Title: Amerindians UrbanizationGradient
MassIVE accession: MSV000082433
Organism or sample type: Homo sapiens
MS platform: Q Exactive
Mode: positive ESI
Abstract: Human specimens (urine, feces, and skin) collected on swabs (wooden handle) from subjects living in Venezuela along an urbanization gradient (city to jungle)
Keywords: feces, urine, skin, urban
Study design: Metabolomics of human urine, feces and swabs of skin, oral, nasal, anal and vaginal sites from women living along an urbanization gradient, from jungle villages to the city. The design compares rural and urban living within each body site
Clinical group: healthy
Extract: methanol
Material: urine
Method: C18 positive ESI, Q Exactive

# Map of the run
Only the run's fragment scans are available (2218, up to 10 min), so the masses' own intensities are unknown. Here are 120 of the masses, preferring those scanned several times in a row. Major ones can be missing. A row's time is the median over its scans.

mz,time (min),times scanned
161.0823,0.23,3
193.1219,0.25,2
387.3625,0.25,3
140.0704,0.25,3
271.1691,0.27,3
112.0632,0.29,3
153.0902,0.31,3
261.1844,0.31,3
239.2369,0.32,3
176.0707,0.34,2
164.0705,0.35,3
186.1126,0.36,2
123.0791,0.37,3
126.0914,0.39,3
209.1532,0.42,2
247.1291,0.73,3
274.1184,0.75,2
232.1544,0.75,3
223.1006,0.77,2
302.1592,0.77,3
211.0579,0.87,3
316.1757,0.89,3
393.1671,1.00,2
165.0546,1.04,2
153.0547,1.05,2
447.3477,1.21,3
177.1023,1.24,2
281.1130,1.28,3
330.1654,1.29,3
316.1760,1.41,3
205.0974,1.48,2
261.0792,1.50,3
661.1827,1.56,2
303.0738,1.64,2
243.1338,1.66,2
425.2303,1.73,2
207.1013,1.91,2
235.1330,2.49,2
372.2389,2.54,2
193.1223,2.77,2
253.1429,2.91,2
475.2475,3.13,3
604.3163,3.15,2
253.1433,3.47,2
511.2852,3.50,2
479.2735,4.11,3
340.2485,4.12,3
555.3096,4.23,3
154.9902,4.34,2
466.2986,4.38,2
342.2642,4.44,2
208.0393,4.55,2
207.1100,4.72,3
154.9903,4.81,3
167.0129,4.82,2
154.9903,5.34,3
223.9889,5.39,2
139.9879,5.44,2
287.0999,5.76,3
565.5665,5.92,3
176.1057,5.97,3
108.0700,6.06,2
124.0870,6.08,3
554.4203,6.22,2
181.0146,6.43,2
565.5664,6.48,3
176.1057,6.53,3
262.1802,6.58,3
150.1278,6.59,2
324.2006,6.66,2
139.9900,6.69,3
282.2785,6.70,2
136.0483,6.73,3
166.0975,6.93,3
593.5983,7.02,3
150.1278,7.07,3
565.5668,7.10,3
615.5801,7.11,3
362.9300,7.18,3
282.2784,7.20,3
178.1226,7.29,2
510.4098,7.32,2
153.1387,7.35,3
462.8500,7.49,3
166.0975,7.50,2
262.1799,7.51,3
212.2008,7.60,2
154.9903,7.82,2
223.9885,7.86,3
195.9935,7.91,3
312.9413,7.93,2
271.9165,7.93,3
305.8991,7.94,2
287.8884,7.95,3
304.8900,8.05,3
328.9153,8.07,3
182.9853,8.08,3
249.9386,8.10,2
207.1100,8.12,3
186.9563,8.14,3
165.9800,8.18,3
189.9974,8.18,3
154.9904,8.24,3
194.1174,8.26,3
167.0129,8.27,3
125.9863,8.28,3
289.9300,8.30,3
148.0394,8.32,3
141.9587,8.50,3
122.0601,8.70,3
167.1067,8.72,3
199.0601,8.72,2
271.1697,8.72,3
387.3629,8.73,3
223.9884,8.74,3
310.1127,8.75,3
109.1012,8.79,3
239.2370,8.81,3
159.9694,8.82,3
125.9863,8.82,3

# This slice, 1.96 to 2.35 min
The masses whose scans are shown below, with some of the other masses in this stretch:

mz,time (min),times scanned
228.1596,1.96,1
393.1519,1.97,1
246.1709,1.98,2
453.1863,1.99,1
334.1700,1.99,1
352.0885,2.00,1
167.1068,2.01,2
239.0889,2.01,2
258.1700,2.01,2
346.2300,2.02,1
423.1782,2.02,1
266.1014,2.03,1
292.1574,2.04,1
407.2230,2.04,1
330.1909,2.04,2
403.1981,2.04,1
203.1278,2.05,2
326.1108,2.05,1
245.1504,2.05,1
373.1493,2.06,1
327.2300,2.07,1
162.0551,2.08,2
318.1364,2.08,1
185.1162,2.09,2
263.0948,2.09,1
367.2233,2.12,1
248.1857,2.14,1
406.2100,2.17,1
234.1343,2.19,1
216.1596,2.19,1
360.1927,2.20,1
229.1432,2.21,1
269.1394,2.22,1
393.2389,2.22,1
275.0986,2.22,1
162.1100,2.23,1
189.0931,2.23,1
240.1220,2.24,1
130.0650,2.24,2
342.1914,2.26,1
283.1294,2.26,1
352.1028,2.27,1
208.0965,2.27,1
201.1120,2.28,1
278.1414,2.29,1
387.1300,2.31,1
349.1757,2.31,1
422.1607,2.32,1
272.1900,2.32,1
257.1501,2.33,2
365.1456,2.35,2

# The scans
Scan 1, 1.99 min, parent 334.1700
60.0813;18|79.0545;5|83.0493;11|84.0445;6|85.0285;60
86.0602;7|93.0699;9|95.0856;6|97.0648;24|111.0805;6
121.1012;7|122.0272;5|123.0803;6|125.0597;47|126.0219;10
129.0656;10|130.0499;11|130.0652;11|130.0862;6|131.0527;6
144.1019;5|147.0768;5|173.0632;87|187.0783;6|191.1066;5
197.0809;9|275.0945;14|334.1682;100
Fragments with one fitting formula: 147.0768 C5H11N2O3+, 130.0652 C9H8N+, 130.0499 C5H8NO3+, 129.0656 C5H9N2O2+, 121.1012 C9H13+, 95.0856 C7H11+, 93.0699 C7H9+, 86.0602 C4H8NO+, 85.0285 C4H5O2+, 84.0445 C4H6NO+, 83.0493 C5H7O+, 79.0545 C6H7+, 60.0813 C3H10N+. Often a marker: 85.0285 (the acylcarnitine marker); isomers are possible. Candidate ion formulas, none certain: C15H28NO5S+, score 0.25. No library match.

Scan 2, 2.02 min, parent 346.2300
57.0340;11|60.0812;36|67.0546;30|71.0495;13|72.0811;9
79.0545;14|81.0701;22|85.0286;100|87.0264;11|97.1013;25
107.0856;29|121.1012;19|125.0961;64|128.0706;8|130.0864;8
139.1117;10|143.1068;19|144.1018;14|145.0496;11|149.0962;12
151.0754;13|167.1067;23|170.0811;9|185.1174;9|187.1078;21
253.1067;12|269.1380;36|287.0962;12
Fragments with one fitting formula: 143.1068 C8H15O2+, 130.0864 C6H12NO2+, 121.1012 C9H13+, 107.0856 C8H11+, 97.1013 C7H13+, 85.0286 C4H5O2+, 81.0701 C6H9+, 79.0545 C6H7+, 72.0811 C4H10N+, 71.0495 C4H7O+, 67.0546 C5H7+, 60.0812 C3H10N+, 57.0340 C3H5O+. Often a marker: 85.0286 (the acylcarnitine marker); isomers are possible. No confident formula. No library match.

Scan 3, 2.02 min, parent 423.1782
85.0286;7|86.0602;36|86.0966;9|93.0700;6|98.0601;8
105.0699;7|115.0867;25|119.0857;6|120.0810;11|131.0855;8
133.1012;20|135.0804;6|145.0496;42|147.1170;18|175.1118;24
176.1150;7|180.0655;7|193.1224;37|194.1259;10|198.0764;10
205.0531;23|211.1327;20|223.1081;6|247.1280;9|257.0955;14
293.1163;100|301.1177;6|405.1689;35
[M+H]+ of C17H30N2O8S; best candidate, uncertain: CC(C)(CO)C(O)C(=O)NCCC(=O)NCCSC(=O)CC(O)CCC(=O)O.
Candidates for C17H30N2O8S [M+H]+, with the chance of each: CC(C)(CO)C(O)C(=O)NCCC(=O)NCCSC(=O)CC(O)CCC(=O)O: 0.63; other: 0.37
Annotated peaks: 405.1689 C17H29N2O7S+ loss of H2O; 301.1177 C16H17N2O4+; 293.1163 C11H21N2O5S+ loss of C6H10O3; 257.0955 C11H17N2O3S+ loss of C6H14O5; 247.1280 C10H19N2O5+ loss of C7H12O3S; 223.1081 C11H15N2O3+; 211.1327 C12H19O3+; 205.0531 C8H13O4S+; 198.0764 C9H12NO4+; 193.1224 C12H17O2+; 180.0655 C9H10NO3+; 175.1118 C12H15O+; 147.1170 C11H15+; 145.0496 C6H9O4+; 135.0804 C9H11O+; 133.1012 C10H13+; 131.0855 C10H11+; 120.0810 C8H10N+; 119.0857 C9H11+; 115.0867 C5H11N2O+; 105.0699 C8H9+; 98.0601 C5H8NO+; 93.0700 C7H9+; 86.0966 C5H12N+; 86.0602 C4H8NO+; 85.0286 C4H5O2+

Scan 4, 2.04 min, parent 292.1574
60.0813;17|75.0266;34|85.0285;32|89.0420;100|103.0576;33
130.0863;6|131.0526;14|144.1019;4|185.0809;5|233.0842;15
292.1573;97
Tentative composition C13H26NO4S+. This scan alone may not settle the call.
Annotated peaks: 292.1573 C13H26NO4S+ precursor; 233.0842 C10H17O4S+ loss of C3H9N; 185.0809 C9H13O4+; 144.1019 C7H14NO2+ loss of C6H12O2S; 131.0526 C6H11OS+ loss of C7H15NO3; 130.0863 C6H12NO2+ loss of C7H14O2S; 103.0576 C5H11S+ loss of C8H15NO4; 89.0420 C4H9S+; 85.0285 C4H5O2+; 75.0266 C3H7S+; 60.0813 C3H10N+

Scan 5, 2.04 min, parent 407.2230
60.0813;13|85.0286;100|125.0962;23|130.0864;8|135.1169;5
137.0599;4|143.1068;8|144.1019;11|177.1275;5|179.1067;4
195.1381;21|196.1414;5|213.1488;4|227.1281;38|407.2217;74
Tentative composition C18H35N2O6S+. This scan alone may not settle the call.
Candidates for C18H34N2O6S [M+H]+, with the chance of each: CCCCCC(CC(=O)OC(CC(=O)[O-])C[N+](C)(C)C)SCC(N)C(=O)O (in silico): 0.10; other: 0.90
Annotated peaks: 407.2217 C18H35N2O6S+ precursor; 227.1281 C12H19O4+ loss of C6H16N2O2S; 213.1488 C12H21O3+ loss of C6H14N2O3S; 195.1381 C12H19O2+; 179.1067 C11H15O2+; 177.1275 C12H17O+; 144.1019 C7H14NO2+; 143.1068 C8H15O2+; 137.0599 C8H9O2+; 135.1169 C10H15+; 130.0864 C6H12NO2+; 125.0962 C8H13O+; 85.0286 C4H5O2+; 60.0813 C3H10N+

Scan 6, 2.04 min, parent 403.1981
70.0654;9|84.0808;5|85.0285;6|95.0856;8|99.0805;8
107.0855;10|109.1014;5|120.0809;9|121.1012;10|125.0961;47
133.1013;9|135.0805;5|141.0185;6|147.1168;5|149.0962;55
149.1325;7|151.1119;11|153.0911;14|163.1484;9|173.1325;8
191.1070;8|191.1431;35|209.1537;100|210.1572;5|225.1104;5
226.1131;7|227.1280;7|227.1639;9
Ion C19H31O9+, likely [M+H]+ of C19H30O9; structure open.
Annotated peaks: 227.1639 C13H23O3+ loss of C6H8O6; 227.1280 C12H19O4+ loss of C7H12O5; 209.1537 C13H21O2+ loss of C6H10O7; 191.1431 C13H19O+; 191.1070 C12H15O2+; 173.1325 C13H17+; 163.1484 C12H19+; 153.0911 C9H13O2+; 151.1119 C10H15O+; 149.1325 C11H17+; 149.0962 C10H13O+; 147.1168 C11H15+; 141.0185 C6H5O4+; 135.0805 C9H11O+; 133.1013 C10H13+; 125.0961 C8H13O+; 121.1012 C9H13+; 109.1014 C8H13+; 107.0855 C8H11+; 99.0805 C6H11O+; 95.0856 C7H11+; 85.0285 C4H5O2+

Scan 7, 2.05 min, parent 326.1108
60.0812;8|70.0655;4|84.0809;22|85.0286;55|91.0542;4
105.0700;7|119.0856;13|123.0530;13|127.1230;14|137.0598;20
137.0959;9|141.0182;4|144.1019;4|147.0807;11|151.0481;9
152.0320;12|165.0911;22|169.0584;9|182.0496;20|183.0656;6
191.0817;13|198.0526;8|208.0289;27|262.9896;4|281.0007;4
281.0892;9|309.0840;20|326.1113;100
Tentatively indol-3-ylacetylglutamine, NC(=O)CCC(NC(=O)Cc1c[nH]c2ccccc12)C(=O)O or a related isomer (C15H17N3O4, [M+Na]+).
Candidates for C15H17N3O4 [M+Na]+, with the chance of each: indol-3-ylacetylglutamine, NC(=O)CCC(NC(=O)Cc1c[nH]c2ccccc12)C(=O)O: 0.41; other: 0.59
Annotated peaks: 326.1113 C15H17N3NaO4+ precursor; 309.0840 C15H14N2NaO4+ loss of NH3; 281.0892 C14H14N2NaO3+ loss of CH3NO; 198.0526 C10H9NNaO2+ loss of C5H8N2O2; 191.0817 C10H11N2O2+ loss of C5H6NNaO2; 183.0656 C9H11O4+ loss of C6H6N3Na; 169.0584 C5H10N2NaO3+ loss of C10H7NO; 165.0911 C10H13O2+ loss of C5H4N3NaO2; 152.0320 C5H7NNaO3+ loss of C10H10N2O; 151.0481 C5H8N2NaO2+ loss of C10H9NO2; 147.0807 C10H11O+ loss of C5H6N3NaO3; 144.1019 C7H14NO2+ loss of C8H3N2NaO2; 141.0182 C6H5O4+ loss of C9H12N3Na; 137.0959 C9H13O+ loss of C6H4N3NaO3; 137.0598 C8H9O2+ loss of C7H8N3NaO2; 123.0530 C4H8N2NaO+; 119.0856 C9H11+; 105.0700 C8H9+; 91.0542 C7H7+; 85.0286 C4H5O2+; 84.0809 C5H10N+; 70.0655 C4H8N+; 60.0812 C3H10N+

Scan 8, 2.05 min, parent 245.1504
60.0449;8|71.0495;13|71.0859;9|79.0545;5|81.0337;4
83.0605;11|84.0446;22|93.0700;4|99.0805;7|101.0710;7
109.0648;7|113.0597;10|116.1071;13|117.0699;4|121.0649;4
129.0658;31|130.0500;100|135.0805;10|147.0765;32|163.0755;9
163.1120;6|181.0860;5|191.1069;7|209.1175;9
Likely hexanoylglutamine, CCCCCC(=O)NC(CCC(N)=O)C(=O)O or a close isomer (C11H20N2O4, [M+H]+).
Candidates for C11H20N2O4 [M+H]+, with the chance of each: hexanoylglutamine, CCCCCC(=O)NC(CCC(N)=O)C(=O)O: 0.45; isocaproylglutamine, CC(C)CCC(=O)NC(CCC(N)=O)C(=O)O: 0.29; other: 0.26
Annotated peaks: 181.0860 C10H13O3+; 163.0755 C10H11O2+; 147.0765 C5H11N2O3+ loss of C6H10O; 135.0805 C9H11O+; 130.0500 C5H8NO3+ loss of C6H13NO; 129.0658 C5H9N2O2+ loss of C6H12O2; 121.0649 C8H9O+; 117.0699 C9H9+; 116.1071 C6H14NO+ loss of C5H7NO3; 113.0597 C6H9O2+ loss of C5H12N2O2; 109.0648 C7H9O+ loss of C4H12N2O3; 101.0710 C4H9N2O+ loss of C7H12O3; 99.0805 C6H11O+ loss of C5H10N2O3; 93.0700 C7H9+ loss of C4H12N2O4; 84.0446 C4H6NO+ loss of C7H15NO3; 83.0605 C4H7N2+ loss of C7H14O4; 81.0337 C5H5O+ loss of C6H16N2O3; 79.0545 C6H7+ loss of C5H14N2O4; 71.0859 C5H11+ loss of C6H10N2O4; 71.0495 C4H7O+ loss of C7H14N2O3; 60.0449 C2H6NO+ loss of C9H15NO3

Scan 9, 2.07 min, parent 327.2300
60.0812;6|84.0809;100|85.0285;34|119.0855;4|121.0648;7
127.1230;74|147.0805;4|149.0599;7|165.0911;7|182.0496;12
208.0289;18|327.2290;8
Fragments with one fitting formula: 127.1230 C7H15N2+, 85.0285 C4H5O2+, 84.0809 C5H10N+, 60.0812 C3H10N+. Often a marker: 85.0285 (the acylcarnitine marker), 84.0809 (lysine or pipecolate immonium); isomers are possible. No confident formula. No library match.

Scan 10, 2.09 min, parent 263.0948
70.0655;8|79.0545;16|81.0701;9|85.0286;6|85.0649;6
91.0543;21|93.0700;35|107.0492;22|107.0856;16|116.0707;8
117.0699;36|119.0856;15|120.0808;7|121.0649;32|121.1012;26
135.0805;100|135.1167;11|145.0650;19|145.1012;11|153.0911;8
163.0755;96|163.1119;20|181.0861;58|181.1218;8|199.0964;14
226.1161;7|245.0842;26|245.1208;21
Precursor loses H2O to 245.0842. Candidate ion formulas, none certain: C11H19O5S+, score 0.67. If C11H19O5S+: fragments: 245.0842 C11H17O4S+, 199.0964 C10H15O4+, 181.1218 C11H17O2+, 181.0861 C10H13O3+, 163.1119 C11H15O+, 163.0755 C10H11O2+, 153.0911 C9H13O2+, 145.0650 C10H9O+, 135.1167 C10H15+, 135.0805 C9H11O+, 121.1012 C9H13+, 121.0649 C8H9O+, 119.0856 C9H11+, 117.0699 C9H9+, 107.0856 C8H11+, 107.0492 C7H7O+, 93.0700 C7H9+, 91.0543 C7H7+, 85.0649 C5H9O+, 85.0286 C4H5O2+, 81.0701 C6H9+, 79.0545 C6H7+. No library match.

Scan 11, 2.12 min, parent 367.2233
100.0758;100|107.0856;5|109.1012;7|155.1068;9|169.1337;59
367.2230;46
Candidate ion formulas, none certain: C19H31N2O5+, score 0.88. If C19H31N2O5+: assigned product ions: 169.1337 C9H17N2O+, 155.1068 C9H15O2+, 109.1012 C8H13+, 107.0856 C8H11+, 100.0758 C5H10NO+. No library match.

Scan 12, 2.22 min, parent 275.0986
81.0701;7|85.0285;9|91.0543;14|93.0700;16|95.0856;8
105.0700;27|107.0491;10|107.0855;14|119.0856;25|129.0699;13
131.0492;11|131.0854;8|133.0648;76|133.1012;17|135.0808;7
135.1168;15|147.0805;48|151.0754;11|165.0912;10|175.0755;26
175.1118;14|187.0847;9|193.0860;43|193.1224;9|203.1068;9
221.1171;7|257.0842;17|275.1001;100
Tentative composition C12H16N2NaO4+. This scan alone may not settle the call.
Annotated peaks: 275.1001 C12H16N2NaO4+ precursor; 193.0860 C11H13O3+ loss of CH3N2NaO; 187.0847 C9H12N2NaO+ loss of C3H4O3; 175.0755 C11H11O2+ loss of CH5N2NaO2; 165.0912 C10H13O2+ loss of C2H3N2NaO2; 151.0754 C9H11O2+ loss of C3H5N2NaO2; 147.0805 C10H11O+ loss of C2H5N2NaO3; 135.1168 C10H15+ loss of C2HN2NaO4; 135.0808 C9H11O+ loss of C3H5N2NaO3; 133.1012 C10H13+ loss of C2H3N2NaO4; 133.0648 C9H9O+ loss of C3H7N2NaO3; 131.0854 C10H11+ loss of C2H5N2NaO4; 131.0492 C9H7O+ loss of C3H9N2NaO3; 129.0699 C10H9+ loss of C2H7N2NaO4; 119.0856 C9H11+ loss of C3H5N2NaO4; 107.0855 C8H11+ loss of C4H5N2NaO4; 107.0491 C7H7O+ loss of C5H9N2NaO3; 105.0700 C8H9+ loss of C4H7N2NaO4; 95.0856 C7H11+ loss of C5H5N2NaO4; 93.0700 C7H9+ loss of C5H7N2NaO4; 91.0543 C7H7+ loss of C5H9N2NaO4; 85.0285 C4H5O2+ loss of C8H11N2NaO2; 81.0701 C6H9+ loss of C6H7N2NaO4

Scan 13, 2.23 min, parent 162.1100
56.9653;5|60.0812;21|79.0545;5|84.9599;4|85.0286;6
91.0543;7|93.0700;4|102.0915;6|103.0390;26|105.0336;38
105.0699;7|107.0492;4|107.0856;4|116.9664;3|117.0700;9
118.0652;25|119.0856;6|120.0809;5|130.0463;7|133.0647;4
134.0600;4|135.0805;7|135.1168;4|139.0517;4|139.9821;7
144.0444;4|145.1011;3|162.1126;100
Tentative composition C7H16NO3+.

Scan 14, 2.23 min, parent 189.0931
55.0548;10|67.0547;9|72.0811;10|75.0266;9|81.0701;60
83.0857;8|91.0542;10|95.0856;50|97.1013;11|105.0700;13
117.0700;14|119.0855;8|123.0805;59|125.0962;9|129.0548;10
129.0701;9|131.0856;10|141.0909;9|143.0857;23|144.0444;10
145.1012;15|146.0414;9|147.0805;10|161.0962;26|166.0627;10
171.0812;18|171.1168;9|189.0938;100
Precursor loses CH4S to 141.0909. Fragments with one fitting formula: 143.0857 C11H11+, 131.0856 C10H11+, 129.0701 C10H9+, 117.0700 C9H9+, 105.0700 C8H9+, 97.1013 C7H13+, 95.0856 C7H11+, 83.0857 C6H11+, 81.0701 C6H9+, 67.0547 C5H7+, 55.0548 C4H7+. No confident formula. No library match.

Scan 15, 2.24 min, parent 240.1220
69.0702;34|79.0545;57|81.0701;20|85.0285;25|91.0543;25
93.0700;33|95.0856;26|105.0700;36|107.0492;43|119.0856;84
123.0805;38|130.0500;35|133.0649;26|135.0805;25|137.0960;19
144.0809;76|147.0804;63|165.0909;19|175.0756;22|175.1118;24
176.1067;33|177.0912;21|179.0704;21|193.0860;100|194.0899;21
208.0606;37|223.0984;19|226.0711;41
Ion C12H18NO4+, likely [M+H]+ of C12H17NO4; structure open.
Annotated peaks: 193.0860 C11H13O3+ loss of CH5NO; 179.0704 C10H11O3+ loss of C2H7NO; 177.0912 C11H13O2+ loss of CH5NO2; 176.1067 C11H14NO+ loss of CH2O2 + H2O; 175.0756 C11H11O2+; 165.0909 C10H13O2+ loss of C2H5NO2; 147.0804 C10H11O+ loss of C2H7NO3; 144.0809 C10H10N+; 137.0960 C9H13O+ loss of C3H5NO3; 135.0805 C9H11O+ loss of C3H7NO3; 133.0649 C9H9O+ loss of C3H9NO3; 130.0500 C5H8NO3+ loss of C7H10O; 123.0805 C8H11O+ loss of C4H7NO3; 119.0856 C9H11+ loss of C3H7NO4; 107.0492 C7H7O+ loss of C5H11NO3; 105.0700 C8H9+ loss of C4H9NO4; 95.0856 C7H11+ loss of C5H7NO4; 93.0700 C7H9+ loss of C5H9NO4; 91.0543 C7H7+ loss of C5H11NO4; 85.0285 C4H5O2+ loss of C8H13NO2; 81.0701 C6H9+ loss of C6H9NO4; 79.0545 C6H7+ loss of C6H11NO4; 69.0702 C5H9+ loss of C7H9NO4

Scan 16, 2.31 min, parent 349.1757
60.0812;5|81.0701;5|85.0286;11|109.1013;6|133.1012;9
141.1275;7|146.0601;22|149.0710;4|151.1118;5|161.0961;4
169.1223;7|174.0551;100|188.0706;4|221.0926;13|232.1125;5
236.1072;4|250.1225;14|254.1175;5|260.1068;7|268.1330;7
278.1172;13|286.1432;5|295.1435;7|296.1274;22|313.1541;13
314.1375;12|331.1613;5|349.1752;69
Tentative composition C18H25N2O5+.
Annotated peaks: 349.1752 C18H25N2O5+ precursor; 314.1375 C18H20NO4+ loss of H2O + NH3; 313.1541 C18H21N2O3+ loss of 2 H2O; 296.1274 C18H18NO3+ loss of 2 H2O + NH3; 295.1435 C18H19N2O2+ loss of 3 H2O; 286.1432 C17H20NO3+ loss of CH5NO2; 278.1172 C18H16NO2+; 268.1330 C17H18NO2+; 260.1068 C18H14NO+; 254.1175 C16H16NO2+; 250.1225 C17H16NO+; 236.1072 C16H14NO+; 232.1125 C17H14N+; 221.0926 C11H13N2O3+ loss of C7H12O2; 188.0706 C11H10NO2+ loss of C7H15NO3; 174.0551 C10H8NO2+ loss of C8H17NO3; 169.1223 C10H17O2+ loss of C8H8N2O3; 161.0961 C11H13O+ loss of C7H12N2O4; 151.1118 C10H15O+ loss of C8H10N2O4; 149.0710 C8H9N2O+; 146.0601 C9H8NO+; 141.1275 C9H17O+; 133.1012 C10H13+; 109.1013 C8H13+; 85.0286 C4H5O2+; 81.0701 C6H9+; 60.0812 C3H10N+

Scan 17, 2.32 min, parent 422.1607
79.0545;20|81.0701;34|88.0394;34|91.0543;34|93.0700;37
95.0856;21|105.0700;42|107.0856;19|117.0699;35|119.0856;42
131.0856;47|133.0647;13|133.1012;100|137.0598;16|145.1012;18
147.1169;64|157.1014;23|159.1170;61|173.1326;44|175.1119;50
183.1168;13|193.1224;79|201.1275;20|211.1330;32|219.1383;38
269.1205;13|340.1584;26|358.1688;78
Fragments with one fitting formula: 173.1326 C13H17+, 159.1170 C12H15+, 157.1014 C12H13+, 147.1169 C11H15+, 145.1012 C11H13+, 133.1012 C10H13+, 131.0856 C10H11+, 119.0856 C9H11+, 117.0699 C9H9+, 107.0856 C8H11+, 105.0700 C8H9+, 95.0856 C7H11+, 93.0700 C7H9+, 91.0543 C7H7+, 88.0394 C3H6NO2+, 81.0701 C6H9+, 79.0545 C6H7+. Often a marker: 91.0543 (benzyl or tropylium); isomers are possible. Candidate ion formulas, none certain: C19H29NNaO6S+, score 0.15. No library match.

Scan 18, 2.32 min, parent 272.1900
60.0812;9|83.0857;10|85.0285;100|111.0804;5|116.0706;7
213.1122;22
Fragments with one fitting formula: 83.0857 C6H11+, 60.0812 C3H10N+. No confident formula. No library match.

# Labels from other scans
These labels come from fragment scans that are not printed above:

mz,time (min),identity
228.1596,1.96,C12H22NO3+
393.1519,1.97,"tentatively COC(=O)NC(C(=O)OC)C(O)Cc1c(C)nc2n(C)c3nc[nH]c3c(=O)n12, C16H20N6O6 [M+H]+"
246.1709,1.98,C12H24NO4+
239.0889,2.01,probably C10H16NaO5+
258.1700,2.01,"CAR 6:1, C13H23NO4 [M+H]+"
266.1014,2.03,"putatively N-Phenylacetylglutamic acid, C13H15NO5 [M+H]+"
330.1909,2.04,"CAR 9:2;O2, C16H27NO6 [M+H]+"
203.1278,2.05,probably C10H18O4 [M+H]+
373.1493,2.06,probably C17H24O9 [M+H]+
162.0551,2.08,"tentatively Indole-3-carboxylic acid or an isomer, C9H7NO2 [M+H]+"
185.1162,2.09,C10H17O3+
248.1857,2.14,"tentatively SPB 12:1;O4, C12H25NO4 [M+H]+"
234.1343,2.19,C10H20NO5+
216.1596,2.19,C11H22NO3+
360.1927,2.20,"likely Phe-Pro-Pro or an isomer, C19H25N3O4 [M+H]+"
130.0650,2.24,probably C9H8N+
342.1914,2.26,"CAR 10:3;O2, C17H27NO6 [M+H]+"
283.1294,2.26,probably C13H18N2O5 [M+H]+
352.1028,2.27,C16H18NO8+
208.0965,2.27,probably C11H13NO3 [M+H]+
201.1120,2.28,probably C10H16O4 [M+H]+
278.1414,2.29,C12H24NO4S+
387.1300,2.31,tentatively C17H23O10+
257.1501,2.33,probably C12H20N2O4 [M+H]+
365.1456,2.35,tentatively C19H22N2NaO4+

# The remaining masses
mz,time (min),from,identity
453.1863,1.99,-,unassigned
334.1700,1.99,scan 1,unassigned
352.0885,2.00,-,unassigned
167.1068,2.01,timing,probably [M+H-2H2O]+ of the molecule that gives 203.1278 (C10H18O4)
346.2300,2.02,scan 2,unassigned
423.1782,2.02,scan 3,"tentatively CC(C)(CO)C(O)C(=O)NCCC(=O)NCCSC(=O)CC(O)CCC(=O)O, C17H30N2O8S [M+H]+"
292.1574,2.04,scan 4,tentatively C13H26NO4S+
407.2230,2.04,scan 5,tentatively C18H35N2O6S+
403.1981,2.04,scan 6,probably C19H30O9 [M+H]+
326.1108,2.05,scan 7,"tentatively indol-3-ylacetylglutamine or an isomer, C15H17N3O4 [M+Na]+"
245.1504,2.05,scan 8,"likely hexanoylglutamine or an isomer, C11H20N2O4 [M+H]+"
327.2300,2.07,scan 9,unassigned
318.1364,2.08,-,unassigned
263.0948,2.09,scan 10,unassigned
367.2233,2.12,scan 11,unassigned
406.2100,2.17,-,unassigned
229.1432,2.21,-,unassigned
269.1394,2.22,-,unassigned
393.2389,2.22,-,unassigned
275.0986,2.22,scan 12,tentatively C12H16N2NaO4+
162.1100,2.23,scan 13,tentatively C7H16NO3+
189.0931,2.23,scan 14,unassigned
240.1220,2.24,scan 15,probably C12H17NO4 [M+H]+
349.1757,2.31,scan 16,tentatively C18H25N2O5+
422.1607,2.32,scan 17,unassigned
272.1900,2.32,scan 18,unassigned

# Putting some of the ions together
- At 2.05 min, 2 masses probably come from one molecule, C10H18O4: 203.1278 [M+H]+ and 167.1068 [M+H-2H2O]+.